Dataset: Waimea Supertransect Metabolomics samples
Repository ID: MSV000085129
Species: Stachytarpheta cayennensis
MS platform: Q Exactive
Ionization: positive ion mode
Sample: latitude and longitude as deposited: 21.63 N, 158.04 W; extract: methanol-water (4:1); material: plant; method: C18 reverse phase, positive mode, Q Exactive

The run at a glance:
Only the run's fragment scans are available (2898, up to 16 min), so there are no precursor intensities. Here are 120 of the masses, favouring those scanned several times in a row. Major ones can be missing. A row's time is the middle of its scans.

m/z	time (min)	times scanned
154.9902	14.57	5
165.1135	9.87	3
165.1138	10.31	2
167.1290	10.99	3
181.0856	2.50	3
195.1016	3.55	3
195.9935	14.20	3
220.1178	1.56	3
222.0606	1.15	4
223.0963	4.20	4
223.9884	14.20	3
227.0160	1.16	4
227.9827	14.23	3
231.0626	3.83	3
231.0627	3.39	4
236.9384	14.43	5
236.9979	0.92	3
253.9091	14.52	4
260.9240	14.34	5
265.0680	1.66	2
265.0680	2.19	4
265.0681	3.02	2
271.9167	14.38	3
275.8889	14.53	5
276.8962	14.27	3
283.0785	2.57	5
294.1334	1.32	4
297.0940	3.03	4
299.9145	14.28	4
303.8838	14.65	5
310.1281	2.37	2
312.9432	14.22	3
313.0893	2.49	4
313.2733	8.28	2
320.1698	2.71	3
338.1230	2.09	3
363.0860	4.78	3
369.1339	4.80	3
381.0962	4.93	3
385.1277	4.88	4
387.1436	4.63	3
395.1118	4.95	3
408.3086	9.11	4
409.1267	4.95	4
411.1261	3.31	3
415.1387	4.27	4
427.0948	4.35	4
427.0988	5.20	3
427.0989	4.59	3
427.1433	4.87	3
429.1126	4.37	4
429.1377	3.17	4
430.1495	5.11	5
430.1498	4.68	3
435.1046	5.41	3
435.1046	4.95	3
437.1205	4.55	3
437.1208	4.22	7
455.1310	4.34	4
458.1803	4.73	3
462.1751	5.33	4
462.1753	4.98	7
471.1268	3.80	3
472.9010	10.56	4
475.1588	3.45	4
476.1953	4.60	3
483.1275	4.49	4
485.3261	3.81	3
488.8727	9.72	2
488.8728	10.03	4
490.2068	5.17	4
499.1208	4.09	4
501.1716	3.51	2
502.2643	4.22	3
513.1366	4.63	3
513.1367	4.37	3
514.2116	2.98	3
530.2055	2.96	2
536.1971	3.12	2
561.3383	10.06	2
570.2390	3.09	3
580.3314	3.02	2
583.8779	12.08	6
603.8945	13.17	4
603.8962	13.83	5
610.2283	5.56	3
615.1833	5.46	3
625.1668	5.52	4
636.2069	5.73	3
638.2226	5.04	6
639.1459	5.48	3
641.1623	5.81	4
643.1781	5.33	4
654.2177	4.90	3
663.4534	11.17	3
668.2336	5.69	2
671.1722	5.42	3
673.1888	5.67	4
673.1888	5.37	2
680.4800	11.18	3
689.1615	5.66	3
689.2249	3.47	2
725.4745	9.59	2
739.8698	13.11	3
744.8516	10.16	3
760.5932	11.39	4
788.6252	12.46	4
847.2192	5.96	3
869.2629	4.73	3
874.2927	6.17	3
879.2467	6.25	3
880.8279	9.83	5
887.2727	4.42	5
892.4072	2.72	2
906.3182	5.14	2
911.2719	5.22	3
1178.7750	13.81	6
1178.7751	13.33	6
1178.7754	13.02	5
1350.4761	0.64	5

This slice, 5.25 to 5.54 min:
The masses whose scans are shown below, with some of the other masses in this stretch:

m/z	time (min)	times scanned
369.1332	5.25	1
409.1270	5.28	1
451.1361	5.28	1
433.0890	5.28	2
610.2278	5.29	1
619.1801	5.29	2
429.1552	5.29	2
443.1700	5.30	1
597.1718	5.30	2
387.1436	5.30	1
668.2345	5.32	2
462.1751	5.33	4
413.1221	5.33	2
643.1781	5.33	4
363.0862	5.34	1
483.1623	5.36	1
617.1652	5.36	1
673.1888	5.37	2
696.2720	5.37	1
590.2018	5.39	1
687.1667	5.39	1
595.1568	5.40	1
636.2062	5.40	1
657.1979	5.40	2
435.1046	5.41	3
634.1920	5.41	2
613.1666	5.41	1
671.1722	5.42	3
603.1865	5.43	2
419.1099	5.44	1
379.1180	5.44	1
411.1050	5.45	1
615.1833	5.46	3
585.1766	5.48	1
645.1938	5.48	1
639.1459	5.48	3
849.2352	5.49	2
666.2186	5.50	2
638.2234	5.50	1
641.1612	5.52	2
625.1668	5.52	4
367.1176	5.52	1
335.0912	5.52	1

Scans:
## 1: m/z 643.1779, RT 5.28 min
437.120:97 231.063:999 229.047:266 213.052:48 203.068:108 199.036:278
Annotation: Likely formula C33H32O12 ([M+Na]+, ion C33H32NaO12+). Estimated probability 0.80.
Peaks: 231.063 C11H12NaO4+; 229.047 C11H10NaO4+; 213.052 C11H10NaO3+; 203.068 C10H12NaO3+; 199.036 C10H8NaO3+

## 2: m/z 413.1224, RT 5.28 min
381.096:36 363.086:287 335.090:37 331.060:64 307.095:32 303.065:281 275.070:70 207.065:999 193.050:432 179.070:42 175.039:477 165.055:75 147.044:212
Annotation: Tentative composition C22H21O8+. Estimated probability 0.59.
Peaks: 331.060 C20H11O5+; 207.065 C11H11O4+; 193.050 C10H9O4+; 179.070 C10H11O3+; 175.039 C10H7O3+; 165.055 C9H9O3+; 147.044 C9H7O2+

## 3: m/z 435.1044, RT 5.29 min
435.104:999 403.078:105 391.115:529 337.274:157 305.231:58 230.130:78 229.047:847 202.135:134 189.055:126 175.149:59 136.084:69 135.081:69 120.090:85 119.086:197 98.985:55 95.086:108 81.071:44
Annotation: Tentative composition C22H20NaO8+. Estimated probability 0.73.
Peaks: 435.104 C22H20NaO8+ precursor; 229.047 C11H10NaO4+; 189.055 C11H9O3+; 135.081 C9H11O+; 119.086 C9H11+; 95.086 C7H11+; 81.071 C6H9+

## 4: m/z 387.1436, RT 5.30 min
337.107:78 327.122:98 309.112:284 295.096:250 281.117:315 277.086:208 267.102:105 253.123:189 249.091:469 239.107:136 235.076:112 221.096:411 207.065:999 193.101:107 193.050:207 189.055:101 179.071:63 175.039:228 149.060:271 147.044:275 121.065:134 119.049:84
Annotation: Tentative composition C21H23O7+. Estimated probability 0.70.
Peaks: 337.107 C20H17O5+; 309.112 C19H17O4+ (loss of C2H6O3); 295.096 C18H15O4+ (loss of C3H8O3); 267.102 C17H15O3+ (loss of C4H8O4); 253.123 C17H17O2+ (loss of C4H6O5); 249.091 C17H13O2+ (loss of C4H10O5); 239.107 C16H15O2+ (loss of C5H8O5); 235.076 C16H11O2+ (loss of C5H12O5); 221.096 C16H13O+ (loss of C5H10O6); 207.065 C11H11O4+ (loss of C10H12O3); 193.101 C15H13+ (loss of C6H10O7); 193.050 C10H9O4+ (loss of C11H14O3); 189.055 C11H9O3+ (loss of C10H14O4); 179.071 C10H11O3+; 175.039 C10H7O3+; 149.060 C9H9O2+; 147.044 C9H7O2+; 121.065 C8H9O+; 119.049 C8H7O+

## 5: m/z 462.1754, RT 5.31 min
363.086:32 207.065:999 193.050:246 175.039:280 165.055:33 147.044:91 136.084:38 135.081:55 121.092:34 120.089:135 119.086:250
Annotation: Likely formula C23H24O9 ([M+NH4]+, ion C23H28NO9+). Estimated probability 0.78.
Peaks: 207.065 C11H11O4+; 193.050 C10H9O4+; 175.039 C10H7O3+; 147.044 C9H7O2+; 135.081 C9H11O+; 119.086 C9H11+

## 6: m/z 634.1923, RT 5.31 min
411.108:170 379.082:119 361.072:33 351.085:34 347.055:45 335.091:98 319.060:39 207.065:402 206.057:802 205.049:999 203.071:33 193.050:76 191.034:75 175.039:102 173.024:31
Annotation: Tentative composition C33H32NO12+. Estimated probability 0.61.
Peaks: 411.108 C22H19O8+; 379.082 C21H15O7+; 347.055 C20H11O6+; 207.065 C11H11O4+; 206.057 C11H10O4+•; 205.049 C11H9O4+; 193.050 C10H9O4+; 191.034 C10H7O4+; 175.039 C10H7O3+

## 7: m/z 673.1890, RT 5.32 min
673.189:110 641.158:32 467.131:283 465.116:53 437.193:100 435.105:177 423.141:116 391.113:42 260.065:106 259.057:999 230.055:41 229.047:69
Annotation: Tentative composition C34H34NaO13+. Estimated probability 0.68.
Peaks: 673.189 C34H34NaO13+ precursor; 467.131 C23H24NaO9+; 465.116 C23H22NaO9+; 260.065 C12H13NaO5+•; 259.057 C12H12NaO5+; 229.047 C11H10NaO4+

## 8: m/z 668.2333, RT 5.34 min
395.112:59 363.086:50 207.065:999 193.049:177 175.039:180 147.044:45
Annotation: Tentative composition C34H38NO13+. Estimated probability 0.70.
Peaks: 207.065 C11H11O4+; 193.049 C10H9O4+; 175.039 C10H7O3+; 147.044 C9H7O2+

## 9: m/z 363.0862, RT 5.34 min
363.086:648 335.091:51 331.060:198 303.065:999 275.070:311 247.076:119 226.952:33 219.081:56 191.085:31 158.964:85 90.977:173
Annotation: Tentative composition C21H15O6+.

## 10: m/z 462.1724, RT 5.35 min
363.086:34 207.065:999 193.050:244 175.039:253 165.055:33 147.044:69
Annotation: Formula candidates: C21H29NNaO9+, score 0.12; C27H28NO4S+, score 0.10.

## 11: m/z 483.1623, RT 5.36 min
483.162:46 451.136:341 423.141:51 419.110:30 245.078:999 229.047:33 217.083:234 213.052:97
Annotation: Tentative composition C24H28NaO9+. Estimated probability 0.62.
Ranked candidates for C24H28O9 [M+Na]+: COC(=O)C=CC1=CC2C(=O)C(OC)(OC)C1C(C(=O)OC)C2c1ccc(OC)c(OC)c1 0.36; something else 0.64
Peaks: 483.162 C24H28NaO9+ precursor; 423.141 C22H24NaO7+ (loss of C2H4O2); 245.078 C12H14NaO4+; 217.083 C11H14NaO3+; 213.052 C11H10NaO3+

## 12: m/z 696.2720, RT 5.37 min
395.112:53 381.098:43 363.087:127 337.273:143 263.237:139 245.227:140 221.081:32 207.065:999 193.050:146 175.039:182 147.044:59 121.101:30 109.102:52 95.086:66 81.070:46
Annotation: Small ions: 109.102 C8H13+, 95.086 C7H11+.

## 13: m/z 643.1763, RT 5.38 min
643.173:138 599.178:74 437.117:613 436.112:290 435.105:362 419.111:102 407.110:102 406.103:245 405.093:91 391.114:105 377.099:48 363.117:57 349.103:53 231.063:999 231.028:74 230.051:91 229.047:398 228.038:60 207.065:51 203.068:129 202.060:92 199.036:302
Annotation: Likely formula C33H32O12 ([M+Na]+, ion C33H32NaO12+). Estimated probability 0.84.
Peaks: 643.173 C33H32NaO12+ precursor; 437.117 C31H17O3+; 435.105 C22H20NaO8+; 419.111 C22H20NaO7+; 407.110 C21H20NaO7+; 406.103 C21H19NaO7+•; 231.063 C11H12NaO4+; 231.028 C10H8NaO5+; 229.047 C11H10NaO4+; 207.065 C11H11O4+; 203.068 C10H12NaO3+

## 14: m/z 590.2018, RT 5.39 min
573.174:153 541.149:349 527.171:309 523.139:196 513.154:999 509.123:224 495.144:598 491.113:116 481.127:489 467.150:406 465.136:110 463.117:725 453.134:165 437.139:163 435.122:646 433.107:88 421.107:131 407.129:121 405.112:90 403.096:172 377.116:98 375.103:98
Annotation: Likely formula C32H28O10 ([M+NH4]+, ion C32H32NO10+). Estimated probability 0.92.
Peaks: 541.149 C31H25O9+; 527.171 C31H27O8+ (loss of CH5NO2); 523.139 C31H23O8+; 513.154 C30H25O8+ (loss of C2H7NO2); 509.123 C30H21O8+; 495.144 C30H23O7+; 491.113 C30H19O7+; 467.150 C29H23O6+ (loss of C3H9NO4); 463.117 C29H19O6+; 453.134 C28H21O6+ (loss of C4H11NO4); 437.139 C28H21O5+ (loss of C4H11NO5); 407.129 C27H19O4+ (loss of C5H13NO6)

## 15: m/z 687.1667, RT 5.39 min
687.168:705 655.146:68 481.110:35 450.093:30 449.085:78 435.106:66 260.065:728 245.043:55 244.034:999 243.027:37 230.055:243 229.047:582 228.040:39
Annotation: Likely formula C34H32O14 ([M+Na]+, ion C34H32NaO14+). Estimated probability 0.79.
Peaks: 687.168 C34H32NaO14+ precursor; 449.085 C22H18NaO9+; 435.106 C22H20NaO8+; 260.065 C12H13NaO5+•; 245.043 C11H10NaO5+; 244.034 C11H9NaO5+•; 230.055 C11H11NaO4+•; 229.047 C11H10NaO4+

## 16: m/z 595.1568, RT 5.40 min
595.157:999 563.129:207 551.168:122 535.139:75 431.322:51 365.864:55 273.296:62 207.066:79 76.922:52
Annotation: Comes out with scan 14, and together they fit one molecule, C32H28O10, as [M+NH4]+ there and [M+Na]+ here. The ion is then C32H28NaO10+.

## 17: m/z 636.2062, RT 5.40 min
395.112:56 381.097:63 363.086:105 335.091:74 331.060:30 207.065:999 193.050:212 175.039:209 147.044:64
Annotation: Likely formula C33H30O12 ([M+NH4]+, ion C33H34NO12+). Estimated probability 0.87.
Peaks: 207.065 C11H11O4+; 193.050 C10H9O4+; 175.039 C10H7O3+; 147.044 C9H7O2+

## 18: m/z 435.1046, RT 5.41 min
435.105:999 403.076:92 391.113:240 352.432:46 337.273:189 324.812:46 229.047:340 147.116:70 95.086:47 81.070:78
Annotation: Composition C22H20NaO8+; not identified further. A better scan would help confirm this.

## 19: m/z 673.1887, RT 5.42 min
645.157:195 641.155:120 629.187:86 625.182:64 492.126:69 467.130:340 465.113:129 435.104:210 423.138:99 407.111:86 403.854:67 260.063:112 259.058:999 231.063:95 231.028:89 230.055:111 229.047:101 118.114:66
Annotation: Tentative composition C34H34NaO13+. Estimated probability 0.68.
Peaks: 423.138 C31H19O2+; 407.111 C21H20NaO7+; 259.058 C12H12NaO5+; 231.063 C11H12NaO4+; 231.028 C10H8NaO5+; 230.055 C11H11NaO4+•; 229.047 C11H10NaO4+

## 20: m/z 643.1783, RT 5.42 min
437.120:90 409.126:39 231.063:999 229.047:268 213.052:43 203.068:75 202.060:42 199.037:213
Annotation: Likely formula C33H32O12 ([M+Na]+, ion C33H32NaO12+). Estimated probability 0.80.
Peaks: 231.063 C11H12NaO4+; 229.047 C11H10NaO4+; 213.052 C11H10NaO3+; 203.068 C10H12NaO3+; 199.037 C10H8NaO3+

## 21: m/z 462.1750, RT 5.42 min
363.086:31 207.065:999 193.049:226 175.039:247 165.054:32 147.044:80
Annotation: Likely formula C23H24O9 ([M+NH4]+, ion C23H28NO9+). Estimated probability 0.80.
Peaks: 207.065 C11H11O4+; 193.049 C10H9O4+; 175.039 C10H7O3+; 147.044 C9H7O2+

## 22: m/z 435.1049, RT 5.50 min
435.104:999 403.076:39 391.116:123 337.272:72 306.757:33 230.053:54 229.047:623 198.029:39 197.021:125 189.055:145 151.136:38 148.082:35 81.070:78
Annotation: Tentative composition C22H20NaO8+. Estimated probability 0.73.
Peaks: 435.104 C22H20NaO8+ precursor; 391.116 C21H20NaO6+ (loss of CO2); 229.047 C11H10NaO4+; 197.021 C10H6NaO3+; 189.055 C11H9O3+; 81.070 C6H9+

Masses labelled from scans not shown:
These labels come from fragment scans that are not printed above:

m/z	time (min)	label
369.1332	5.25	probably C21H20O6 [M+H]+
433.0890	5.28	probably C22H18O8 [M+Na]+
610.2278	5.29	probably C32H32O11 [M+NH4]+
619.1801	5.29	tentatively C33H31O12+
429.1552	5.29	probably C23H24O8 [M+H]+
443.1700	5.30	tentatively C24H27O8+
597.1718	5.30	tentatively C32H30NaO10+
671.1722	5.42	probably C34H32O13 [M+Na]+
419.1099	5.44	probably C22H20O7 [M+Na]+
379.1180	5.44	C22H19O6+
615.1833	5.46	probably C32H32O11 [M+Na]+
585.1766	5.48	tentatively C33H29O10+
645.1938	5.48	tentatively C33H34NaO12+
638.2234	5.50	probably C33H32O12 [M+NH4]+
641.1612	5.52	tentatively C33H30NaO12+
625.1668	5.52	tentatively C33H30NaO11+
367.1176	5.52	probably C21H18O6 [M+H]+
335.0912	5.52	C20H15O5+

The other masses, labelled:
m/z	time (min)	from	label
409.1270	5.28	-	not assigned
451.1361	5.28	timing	probably [M+Na]+ of the molecule that gives 429.1552 (C23H24O8)
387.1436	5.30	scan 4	tentatively C21H23O7+
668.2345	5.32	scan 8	tentatively C34H38NO13+
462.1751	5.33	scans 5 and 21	probably C23H24O9 [M+NH4]+
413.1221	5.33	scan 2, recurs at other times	tentatively C22H21O8+ (perhaps background, or a peak's tail)
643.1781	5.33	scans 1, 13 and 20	probably C33H32O12 [M+Na]+
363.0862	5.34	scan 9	tentatively C21H15O6+
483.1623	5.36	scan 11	tentatively C24H28NaO9+
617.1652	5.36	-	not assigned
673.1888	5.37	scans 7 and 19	tentatively C34H34NaO13+
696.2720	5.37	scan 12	not assigned
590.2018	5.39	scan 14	probably C32H28O10 [M+NH4]+
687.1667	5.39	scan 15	probably C34H32O14 [M+Na]+
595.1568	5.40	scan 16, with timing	probably [M+Na]+ of the molecule that gives 590.2018 (C32H28O10)
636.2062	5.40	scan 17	probably C33H30O12 [M+NH4]+
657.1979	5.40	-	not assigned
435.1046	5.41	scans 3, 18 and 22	tentatively C22H20NaO8+
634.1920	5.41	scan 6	tentatively C33H32NO12+
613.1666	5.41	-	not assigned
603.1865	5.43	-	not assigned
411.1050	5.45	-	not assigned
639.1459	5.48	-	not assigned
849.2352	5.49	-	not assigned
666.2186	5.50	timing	probably [M+NH4]+ of the molecule that gives 671.1722 (C34H32O13)

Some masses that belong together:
- At 5.29 min, 2 masses probably come from one molecule, C23H24O8: 429.1552 [M+H]+ and 451.1361 [M+Na]+.
- At 5.39 min, 2 masses probably come from one molecule, C32H28O10: 590.2018 [M+NH4]+ and 595.1568 [M+Na]+.
- At 5.42 min, 2 masses probably come from one molecule, C34H32O13: 671.1722 [M+Na]+ and 666.2186 [M+NH4]+.